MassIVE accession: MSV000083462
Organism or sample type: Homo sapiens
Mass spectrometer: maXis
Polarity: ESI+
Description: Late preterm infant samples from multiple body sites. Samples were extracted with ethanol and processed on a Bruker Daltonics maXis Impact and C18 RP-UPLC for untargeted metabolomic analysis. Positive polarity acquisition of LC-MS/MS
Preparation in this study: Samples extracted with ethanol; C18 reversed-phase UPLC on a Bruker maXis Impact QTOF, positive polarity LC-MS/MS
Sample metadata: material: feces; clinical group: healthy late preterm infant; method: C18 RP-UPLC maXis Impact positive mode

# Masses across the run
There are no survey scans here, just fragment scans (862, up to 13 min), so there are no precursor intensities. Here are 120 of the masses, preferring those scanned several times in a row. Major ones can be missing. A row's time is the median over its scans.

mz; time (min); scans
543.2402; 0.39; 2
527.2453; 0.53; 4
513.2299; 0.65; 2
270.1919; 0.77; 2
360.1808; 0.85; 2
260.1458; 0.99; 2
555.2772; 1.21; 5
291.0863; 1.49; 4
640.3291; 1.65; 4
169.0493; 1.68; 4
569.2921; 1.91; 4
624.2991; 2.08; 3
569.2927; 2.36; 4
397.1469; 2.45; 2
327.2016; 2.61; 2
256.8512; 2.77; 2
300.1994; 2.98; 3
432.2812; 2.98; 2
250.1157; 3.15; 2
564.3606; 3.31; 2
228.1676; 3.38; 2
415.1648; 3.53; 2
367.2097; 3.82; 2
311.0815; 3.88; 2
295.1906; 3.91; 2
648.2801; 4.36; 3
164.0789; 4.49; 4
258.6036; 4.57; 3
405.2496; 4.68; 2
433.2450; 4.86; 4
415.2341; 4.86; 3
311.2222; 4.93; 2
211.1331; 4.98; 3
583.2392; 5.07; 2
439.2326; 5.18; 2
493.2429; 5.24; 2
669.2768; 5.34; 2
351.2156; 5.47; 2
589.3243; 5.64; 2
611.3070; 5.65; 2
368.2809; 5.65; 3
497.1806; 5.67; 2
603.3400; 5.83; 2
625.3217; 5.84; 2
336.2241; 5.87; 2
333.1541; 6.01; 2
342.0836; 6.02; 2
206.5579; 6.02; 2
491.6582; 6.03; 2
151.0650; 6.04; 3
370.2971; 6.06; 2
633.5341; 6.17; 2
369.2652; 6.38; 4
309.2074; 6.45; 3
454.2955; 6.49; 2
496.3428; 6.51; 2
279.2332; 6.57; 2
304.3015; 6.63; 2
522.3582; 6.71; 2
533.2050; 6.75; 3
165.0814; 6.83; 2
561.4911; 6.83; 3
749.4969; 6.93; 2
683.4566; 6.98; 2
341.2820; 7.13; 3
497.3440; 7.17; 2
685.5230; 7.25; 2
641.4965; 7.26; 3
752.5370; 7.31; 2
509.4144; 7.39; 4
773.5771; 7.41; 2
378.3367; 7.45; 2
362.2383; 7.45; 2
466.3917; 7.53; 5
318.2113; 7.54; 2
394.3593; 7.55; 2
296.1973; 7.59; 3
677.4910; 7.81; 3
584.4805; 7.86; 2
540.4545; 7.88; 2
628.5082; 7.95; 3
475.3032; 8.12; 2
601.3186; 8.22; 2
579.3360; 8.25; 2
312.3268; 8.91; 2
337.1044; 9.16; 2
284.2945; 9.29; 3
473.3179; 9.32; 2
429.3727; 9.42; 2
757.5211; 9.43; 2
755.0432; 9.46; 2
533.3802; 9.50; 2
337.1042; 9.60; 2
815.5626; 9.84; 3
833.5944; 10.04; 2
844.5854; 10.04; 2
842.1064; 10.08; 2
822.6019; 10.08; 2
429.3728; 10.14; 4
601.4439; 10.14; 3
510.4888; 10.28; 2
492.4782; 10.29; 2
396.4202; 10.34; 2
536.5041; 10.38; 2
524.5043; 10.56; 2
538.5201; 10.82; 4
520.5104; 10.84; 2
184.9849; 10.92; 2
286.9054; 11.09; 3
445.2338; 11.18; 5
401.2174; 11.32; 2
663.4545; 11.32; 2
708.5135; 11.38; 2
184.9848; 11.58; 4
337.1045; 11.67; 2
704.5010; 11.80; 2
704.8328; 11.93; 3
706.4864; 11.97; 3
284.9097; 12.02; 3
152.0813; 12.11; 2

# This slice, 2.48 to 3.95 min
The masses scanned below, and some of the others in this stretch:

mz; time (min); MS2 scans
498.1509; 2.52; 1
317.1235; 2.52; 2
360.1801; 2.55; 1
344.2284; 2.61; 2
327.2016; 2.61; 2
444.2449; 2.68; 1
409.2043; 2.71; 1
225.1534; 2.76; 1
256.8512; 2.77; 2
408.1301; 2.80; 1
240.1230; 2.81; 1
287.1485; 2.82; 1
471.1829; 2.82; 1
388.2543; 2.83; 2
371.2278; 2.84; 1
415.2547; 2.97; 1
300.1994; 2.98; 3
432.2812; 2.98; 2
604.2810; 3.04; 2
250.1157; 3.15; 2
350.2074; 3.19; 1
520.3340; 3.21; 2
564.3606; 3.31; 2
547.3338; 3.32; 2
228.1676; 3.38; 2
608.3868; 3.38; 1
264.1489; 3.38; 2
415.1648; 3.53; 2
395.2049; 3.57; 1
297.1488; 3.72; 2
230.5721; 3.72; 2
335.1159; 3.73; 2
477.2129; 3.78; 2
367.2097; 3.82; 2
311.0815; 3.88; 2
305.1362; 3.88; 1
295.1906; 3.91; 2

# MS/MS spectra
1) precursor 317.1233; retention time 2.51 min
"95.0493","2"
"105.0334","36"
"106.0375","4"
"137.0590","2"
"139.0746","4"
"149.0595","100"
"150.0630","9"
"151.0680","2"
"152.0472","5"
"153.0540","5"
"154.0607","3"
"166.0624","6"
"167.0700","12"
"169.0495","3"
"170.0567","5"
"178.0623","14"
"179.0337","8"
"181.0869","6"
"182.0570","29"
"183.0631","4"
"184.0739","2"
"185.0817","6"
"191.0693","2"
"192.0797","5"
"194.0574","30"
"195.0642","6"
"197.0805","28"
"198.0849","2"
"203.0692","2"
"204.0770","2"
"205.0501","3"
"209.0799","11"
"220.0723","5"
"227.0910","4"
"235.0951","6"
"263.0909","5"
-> Tentative composition C14H21O8+. This spectrum alone may not be enough to confirm it. (p = 0.62).
Peaks:
  263.0909 C14H15O5+
  235.0951 C13H15O4+
  209.0799 C11H13O4+
  197.0805 C10H13O4+
  195.0642 C10H11O4+
  185.0817 C9H13O4+
  181.0869 C10H13O3+
  167.0700 C9H11O3+
  153.0540 C8H9O3+
  149.0595 C9H9O2+
  105.0334 C7H5O+

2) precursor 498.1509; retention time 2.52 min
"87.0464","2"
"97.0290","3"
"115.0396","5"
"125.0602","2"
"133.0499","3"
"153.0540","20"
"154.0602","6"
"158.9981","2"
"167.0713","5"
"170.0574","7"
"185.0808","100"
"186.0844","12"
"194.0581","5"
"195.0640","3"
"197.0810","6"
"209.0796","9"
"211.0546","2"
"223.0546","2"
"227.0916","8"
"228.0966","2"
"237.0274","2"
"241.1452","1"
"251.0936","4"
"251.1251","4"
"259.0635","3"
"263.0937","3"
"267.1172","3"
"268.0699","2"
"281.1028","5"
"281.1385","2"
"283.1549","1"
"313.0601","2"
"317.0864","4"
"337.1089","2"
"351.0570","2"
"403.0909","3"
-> Tentative composition C19H29N3NaO9S+. This ion alone may not settle the call. (p = 0.84).
Peaks:
  227.0916 C11H15O5+
  197.0810 C10H13O4+
  185.0808 C9H13O4+
  167.0713 C9H11O3+
  153.0540 C8H9O3+
  115.0396 C5H7O3+

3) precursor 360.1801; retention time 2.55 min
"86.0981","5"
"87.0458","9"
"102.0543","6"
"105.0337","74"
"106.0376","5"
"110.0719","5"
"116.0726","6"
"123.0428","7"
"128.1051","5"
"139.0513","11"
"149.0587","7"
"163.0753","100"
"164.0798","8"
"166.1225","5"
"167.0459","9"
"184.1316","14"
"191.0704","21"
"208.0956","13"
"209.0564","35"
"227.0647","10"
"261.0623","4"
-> Tentative composition C20H26NO5+. (p = 0.54).
Peaks:
  208.0956 C11H14NO3+
  191.0704 C11H11O3+
  184.1316 C10H18NO2+
  166.1225 C10H16NO+
  163.0753 C10H11O2+
  149.0587 C9H9O2+
  123.0428 C7H7O2+
  105.0337 C7H5O+
  102.0543 C4H8NO2+

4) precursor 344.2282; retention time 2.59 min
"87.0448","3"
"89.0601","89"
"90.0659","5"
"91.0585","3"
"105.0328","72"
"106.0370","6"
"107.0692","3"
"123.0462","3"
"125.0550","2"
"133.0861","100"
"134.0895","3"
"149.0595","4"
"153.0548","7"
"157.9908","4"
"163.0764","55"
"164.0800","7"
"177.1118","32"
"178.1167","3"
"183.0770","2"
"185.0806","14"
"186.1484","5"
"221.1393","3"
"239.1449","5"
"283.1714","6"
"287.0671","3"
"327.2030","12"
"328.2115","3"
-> Likely heptaethylene glycol, OCCOCCOCCOCCOCCOCCOCCO (C14H30O8, [M+NH4]+). (p = 0.87). Class: Organooxygen compounds.
Candidates for C14H30O8 [M+NH4]+, with the chance of each:
  heptaethylene glycol, OCCOCCOCCOCCOCCOCCOCCO, p=0.87
  other, p=0.13
Peaks:
  327.2030 C14H31O8+
  186.1484 C10H20NO2+
  185.0806 C9H13O4+
  177.1118 C8H17O4+ (piece *CCOCCOCCOCCO)
  163.0764 C10H11O2+
  153.0548 C8H9O3+
  133.0861 C6H13O3+ (piece *CCOCCOCCO)
  105.0328 C7H5O+
  89.0601 C4H9O2+ (piece *CCOCCO)

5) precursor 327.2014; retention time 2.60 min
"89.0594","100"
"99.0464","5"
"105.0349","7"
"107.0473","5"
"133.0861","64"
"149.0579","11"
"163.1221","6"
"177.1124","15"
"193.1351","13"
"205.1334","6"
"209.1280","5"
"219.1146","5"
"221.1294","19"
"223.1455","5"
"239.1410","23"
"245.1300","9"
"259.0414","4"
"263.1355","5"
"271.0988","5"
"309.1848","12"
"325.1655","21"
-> Elutes with scan 4, and together they fit one molecule, C14H30O8, as [M+NH4]+ there and [M+H]+ here. Going by this scan only: C15H27N4O4+; most likely C15H26N4O4 as [M+H]+. No structure assigned. This scan alone may not settle the call. (p = 0.71).
Peaks:
  245.1300 C14H17N2O2+
  239.1410 C12H19N2O3+
  223.1455 C12H19N2O2+
  221.1294 C12H17N2O2+
  219.1146 C12H15N2O2+
  209.1280 C11H17N2O2+
  205.1334 C12H17N2O+
  193.1351 C11H17N2O+
  163.1221 C10H15N2+
  105.0349 C7H5O+

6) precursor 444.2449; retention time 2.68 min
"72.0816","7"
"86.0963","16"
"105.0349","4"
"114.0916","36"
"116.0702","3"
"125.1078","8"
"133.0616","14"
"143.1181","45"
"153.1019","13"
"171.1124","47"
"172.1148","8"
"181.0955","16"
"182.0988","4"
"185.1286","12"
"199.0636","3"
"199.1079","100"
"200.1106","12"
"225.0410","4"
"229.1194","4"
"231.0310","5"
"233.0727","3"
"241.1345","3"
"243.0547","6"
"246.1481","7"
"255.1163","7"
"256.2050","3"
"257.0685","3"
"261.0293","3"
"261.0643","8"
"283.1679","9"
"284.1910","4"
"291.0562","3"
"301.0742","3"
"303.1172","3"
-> C19H34N5O7+; most likely C19H33N5O7 as [M+H]+. No structure assigned. (p = 0.80).
Peaks:
  284.1910 C9H26N5O5+
  246.1481 C15H20NO2+
  199.1079 C9H15N2O3+
  185.1286 C9H17N2O2+
  171.1124 C8H15N2O2+
  153.1019 C8H13N2O+
  143.1181 C7H15N2O+
  133.0616 C4H9N2O3+
  125.1078 C7H13N2+
  114.0916 C6H12NO+
  86.0963 C5H12N+
  72.0816 C4H10N+

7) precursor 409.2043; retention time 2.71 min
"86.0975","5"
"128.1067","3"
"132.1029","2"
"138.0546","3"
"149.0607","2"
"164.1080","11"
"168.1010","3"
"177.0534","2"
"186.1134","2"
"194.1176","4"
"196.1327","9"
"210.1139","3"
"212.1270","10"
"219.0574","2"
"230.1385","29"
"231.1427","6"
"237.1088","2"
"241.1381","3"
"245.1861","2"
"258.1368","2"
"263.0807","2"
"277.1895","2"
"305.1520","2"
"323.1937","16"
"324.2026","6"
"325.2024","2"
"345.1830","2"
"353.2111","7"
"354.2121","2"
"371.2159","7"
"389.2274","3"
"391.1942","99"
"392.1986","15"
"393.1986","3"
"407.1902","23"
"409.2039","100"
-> Neutral losses: H2O to 391.1942.

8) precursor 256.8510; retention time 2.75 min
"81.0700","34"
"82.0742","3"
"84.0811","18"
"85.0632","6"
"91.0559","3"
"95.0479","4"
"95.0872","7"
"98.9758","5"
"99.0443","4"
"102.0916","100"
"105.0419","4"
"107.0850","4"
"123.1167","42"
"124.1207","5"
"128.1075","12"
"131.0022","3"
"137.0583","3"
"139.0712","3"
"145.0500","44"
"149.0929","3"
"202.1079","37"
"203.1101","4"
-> Unknown.

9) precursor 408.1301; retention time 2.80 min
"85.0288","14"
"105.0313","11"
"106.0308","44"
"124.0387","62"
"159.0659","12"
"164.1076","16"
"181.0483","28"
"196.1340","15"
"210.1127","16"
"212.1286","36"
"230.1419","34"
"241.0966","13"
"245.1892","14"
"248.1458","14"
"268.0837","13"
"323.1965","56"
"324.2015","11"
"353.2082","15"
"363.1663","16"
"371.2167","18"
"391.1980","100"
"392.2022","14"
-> Tentative composition C19H22NO9+. This scan alone may not settle the call.

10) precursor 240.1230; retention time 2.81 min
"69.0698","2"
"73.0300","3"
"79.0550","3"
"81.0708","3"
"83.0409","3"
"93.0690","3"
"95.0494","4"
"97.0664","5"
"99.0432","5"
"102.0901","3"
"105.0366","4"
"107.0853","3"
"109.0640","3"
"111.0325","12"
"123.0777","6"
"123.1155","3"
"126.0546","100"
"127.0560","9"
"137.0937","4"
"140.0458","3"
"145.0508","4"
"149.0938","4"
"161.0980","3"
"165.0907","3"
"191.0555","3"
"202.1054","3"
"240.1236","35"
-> C12H18NO4+; most likely C12H17NO4 as [M+H]+. No structure assigned. (p = 0.71).
Peaks:
  240.1236 C12H18NO4+ precursor
  126.0546 C6H8NO2+
  99.0432 C5H7O2+
  95.0494 C6H7O+

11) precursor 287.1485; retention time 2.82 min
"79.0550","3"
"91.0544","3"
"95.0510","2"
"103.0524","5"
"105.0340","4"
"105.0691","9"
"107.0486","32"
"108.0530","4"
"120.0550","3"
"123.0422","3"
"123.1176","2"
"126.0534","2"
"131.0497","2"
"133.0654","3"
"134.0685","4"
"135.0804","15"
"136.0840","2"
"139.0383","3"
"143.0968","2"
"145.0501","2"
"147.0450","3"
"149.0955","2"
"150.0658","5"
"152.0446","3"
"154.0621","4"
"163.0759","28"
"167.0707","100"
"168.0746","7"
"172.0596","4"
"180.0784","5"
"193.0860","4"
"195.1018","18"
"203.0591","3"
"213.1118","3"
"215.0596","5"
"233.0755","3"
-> Tentatively COc1cc(CCCO)cc(OC)c1OC(CO)CO or a related isomer (C14H22O6, [M+H]+). (p = 0.51).
Candidates for C14H22O6 [M+H]+, with the chance of each:
  COc1cc(CCCO)cc(OC)c1OC(CO)CO, p=0.37
  other, p=0.63
Peaks:
  195.1018 C11H15O3+
  167.0707 C9H11O3+
  135.0804 C9H11O+
  107.0486 C7H7O+
  105.0691 C8H9+

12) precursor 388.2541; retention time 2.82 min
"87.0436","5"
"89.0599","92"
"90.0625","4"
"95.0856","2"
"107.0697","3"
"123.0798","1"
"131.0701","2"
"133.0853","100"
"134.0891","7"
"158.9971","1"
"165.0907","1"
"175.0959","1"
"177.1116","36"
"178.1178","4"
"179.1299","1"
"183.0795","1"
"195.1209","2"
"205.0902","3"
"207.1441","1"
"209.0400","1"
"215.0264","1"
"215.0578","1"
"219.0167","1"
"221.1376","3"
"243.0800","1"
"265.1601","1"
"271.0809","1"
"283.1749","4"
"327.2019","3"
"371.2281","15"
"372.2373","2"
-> Likely Octaethylene glycol, OCCOCCOCCOCCOCCOCCOCCOCCO (C16H34O9, [M+NH4]+). (p = 0.89).
Candidates for C16H34O9 [M+NH4]+, with the chance of each:
  Octaethylene glycol, OCCOCCOCCOCCOCCOCCOCCOCCO, p=0.89
  other, p=0.11
Peaks:
  371.2281 C16H35O9+
  177.1116 C8H17O4+ (piece *CCOCCOCCOCCO)
  133.0853 C6H13O3+ (piece *CCOCCOCCO)
  89.0599 C4H9O2+ (piece *CCOCCO)
  87.0436 C4H7O2+

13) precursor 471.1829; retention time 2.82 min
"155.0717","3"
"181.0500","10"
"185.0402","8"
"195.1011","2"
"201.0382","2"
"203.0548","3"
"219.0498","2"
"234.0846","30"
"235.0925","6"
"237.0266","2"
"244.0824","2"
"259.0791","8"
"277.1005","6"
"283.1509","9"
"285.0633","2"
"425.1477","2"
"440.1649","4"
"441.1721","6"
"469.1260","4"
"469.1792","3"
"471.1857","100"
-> C20H32NaO11+; most likely C20H32O11 as [M+Na]+. No structure assigned. This scan alone may not settle the call. (p = 0.87).
Candidates for C20H32O11 [M+Na]+, with the chance of each:
  COc1cc(OC(CO)COC2OC(CO)C(O)C(O)C2O)c(OC)cc1CCCO, p=0.25
  COc1cc(CCCO)cc(OC)c1OC(CO)COC1OC(CO)C(O)C(O)C1O (in silico), p=0.11
  other, p=0.64
Peaks:
  441.1721 C19H30NaO10+
  285.0633 C12H13O8+
  283.1509 C13H24NaO5+
  235.0925 C11H16NaO4+
  219.0498 C8H11O7+
  203.0548 C8H11O6+
  181.0500 C9H9O4+
  155.0717 C8H11O3+

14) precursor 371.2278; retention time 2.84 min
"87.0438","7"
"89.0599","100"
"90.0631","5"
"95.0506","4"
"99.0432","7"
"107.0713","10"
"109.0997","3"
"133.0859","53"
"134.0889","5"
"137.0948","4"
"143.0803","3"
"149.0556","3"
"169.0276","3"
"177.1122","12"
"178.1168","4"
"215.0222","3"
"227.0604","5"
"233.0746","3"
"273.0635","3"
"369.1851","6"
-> Comes out with scan 12, and the two masses fit one molecule, C16H34O9, as [M+NH4]+ there and [M+H]+ here. Likely Octaethylene glycol, OCCOCCOCCOCCOCCOCCOCCOCCO (C16H34O9, [M+H]+). (p = 0.89).
Candidates for C16H34O9 [M+H]+, with the chance of each:
  Octaethylene glycol, OCCOCCOCCOCCOCCOCCOCCOCCO, p=0.89
  other, p=0.11
Peaks:
  177.1122 C8H17O4+ (piece *CCOCCOCCOCCO)
  133.0859 C6H13O3+ (piece *CCOCCOCCO)
  107.0713 C4H11O3+ (piece *OCCOCCO)
  99.0432 C5H7O2+
  89.0599 C4H9O2+ (piece *CCOCCO)
  87.0438 C4H7O2+

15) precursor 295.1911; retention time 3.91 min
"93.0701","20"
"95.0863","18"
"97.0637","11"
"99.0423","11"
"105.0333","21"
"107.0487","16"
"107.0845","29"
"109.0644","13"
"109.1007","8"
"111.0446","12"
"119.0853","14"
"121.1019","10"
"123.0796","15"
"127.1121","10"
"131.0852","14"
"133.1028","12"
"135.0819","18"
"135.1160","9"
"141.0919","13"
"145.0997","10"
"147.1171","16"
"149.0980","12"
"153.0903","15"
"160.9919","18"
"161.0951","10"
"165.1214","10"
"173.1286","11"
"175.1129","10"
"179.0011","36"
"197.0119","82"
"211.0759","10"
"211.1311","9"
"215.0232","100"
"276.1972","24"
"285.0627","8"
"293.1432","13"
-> Tentative composition C17H27O4+.

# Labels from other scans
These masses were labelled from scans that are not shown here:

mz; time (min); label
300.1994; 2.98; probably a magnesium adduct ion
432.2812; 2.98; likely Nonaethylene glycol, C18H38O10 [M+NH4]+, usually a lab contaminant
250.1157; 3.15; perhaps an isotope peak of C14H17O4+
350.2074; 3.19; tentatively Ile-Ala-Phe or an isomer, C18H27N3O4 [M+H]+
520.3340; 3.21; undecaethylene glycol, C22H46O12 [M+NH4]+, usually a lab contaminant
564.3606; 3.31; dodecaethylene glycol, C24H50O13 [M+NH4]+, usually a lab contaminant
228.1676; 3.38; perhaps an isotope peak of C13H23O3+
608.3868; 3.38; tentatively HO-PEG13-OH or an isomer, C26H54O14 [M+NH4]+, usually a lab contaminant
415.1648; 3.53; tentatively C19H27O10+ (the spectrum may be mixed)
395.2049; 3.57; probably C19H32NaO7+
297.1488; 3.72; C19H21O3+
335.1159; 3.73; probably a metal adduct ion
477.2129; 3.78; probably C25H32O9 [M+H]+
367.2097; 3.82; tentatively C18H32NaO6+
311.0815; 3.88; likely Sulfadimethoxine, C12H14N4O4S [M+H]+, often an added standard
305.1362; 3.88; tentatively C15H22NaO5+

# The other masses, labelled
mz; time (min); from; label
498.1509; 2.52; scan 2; tentatively C19H29N3NaO9S+
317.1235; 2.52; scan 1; tentatively C14H21O8+
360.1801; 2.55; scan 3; tentatively C20H26NO5+
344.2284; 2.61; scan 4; likely heptaethylene glycol, C14H30O8 [M+NH4]+, usually a lab contaminant
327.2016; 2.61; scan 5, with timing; probably C15H26N4O4 [M+H]+, though it may just be [M+H]+ of the molecule that gives 344.2284 (likely heptaethylene glycol), usually a lab contaminant
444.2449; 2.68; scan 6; probably C19H33N5O7 [M+H]+
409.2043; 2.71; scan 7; unknown
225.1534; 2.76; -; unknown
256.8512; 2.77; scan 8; unknown
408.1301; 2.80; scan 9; tentatively C19H22NO9+
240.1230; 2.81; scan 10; probably C12H17NO4 [M+H]+
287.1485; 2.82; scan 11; tentatively COc1cc(CCCO)cc(OC)c1OC(CO)CO or an isomer, C14H22O6 [M+H]+
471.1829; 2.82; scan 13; probably C20H32O11 [M+Na]+
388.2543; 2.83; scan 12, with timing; probably [M+NH4]+ of the molecule that gives 371.2278 (likely Octaethylene glycol), usually a lab contaminant
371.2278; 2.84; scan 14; likely Octaethylene glycol, C16H34O9 [M+H]+, usually a lab contaminant
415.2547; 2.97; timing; probably [M+H]+ of the molecule that gives 432.2812 (likely Nonaethylene glycol), usually a lab contaminant
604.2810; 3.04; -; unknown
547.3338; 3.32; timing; probably [M+H]+ of the molecule that gives 564.3606 (dodecaethylene glycol), usually a lab contaminant
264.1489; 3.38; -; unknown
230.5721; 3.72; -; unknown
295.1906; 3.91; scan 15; tentatively C17H27O4+

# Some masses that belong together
- At 2.84 min, 2 masses probably come from one molecule, likely Octaethylene glycol (C16H34O9), usually a lab contaminant: 371.2278 [M+H]+ and 388.2543 [M+NH4]+.
- At 2.98 min, 2 masses probably come from one molecule, likely Nonaethylene glycol (C18H38O10), usually a lab contaminant: 432.2812 [M+NH4]+ and 415.2547 [M+H]+.
- At 3.31 min, 2 masses probably come from one molecule, dodecaethylene glycol (C24H50O13), usually a lab contaminant: 564.3606 [M+NH4]+ and 547.3338 [M+H]+.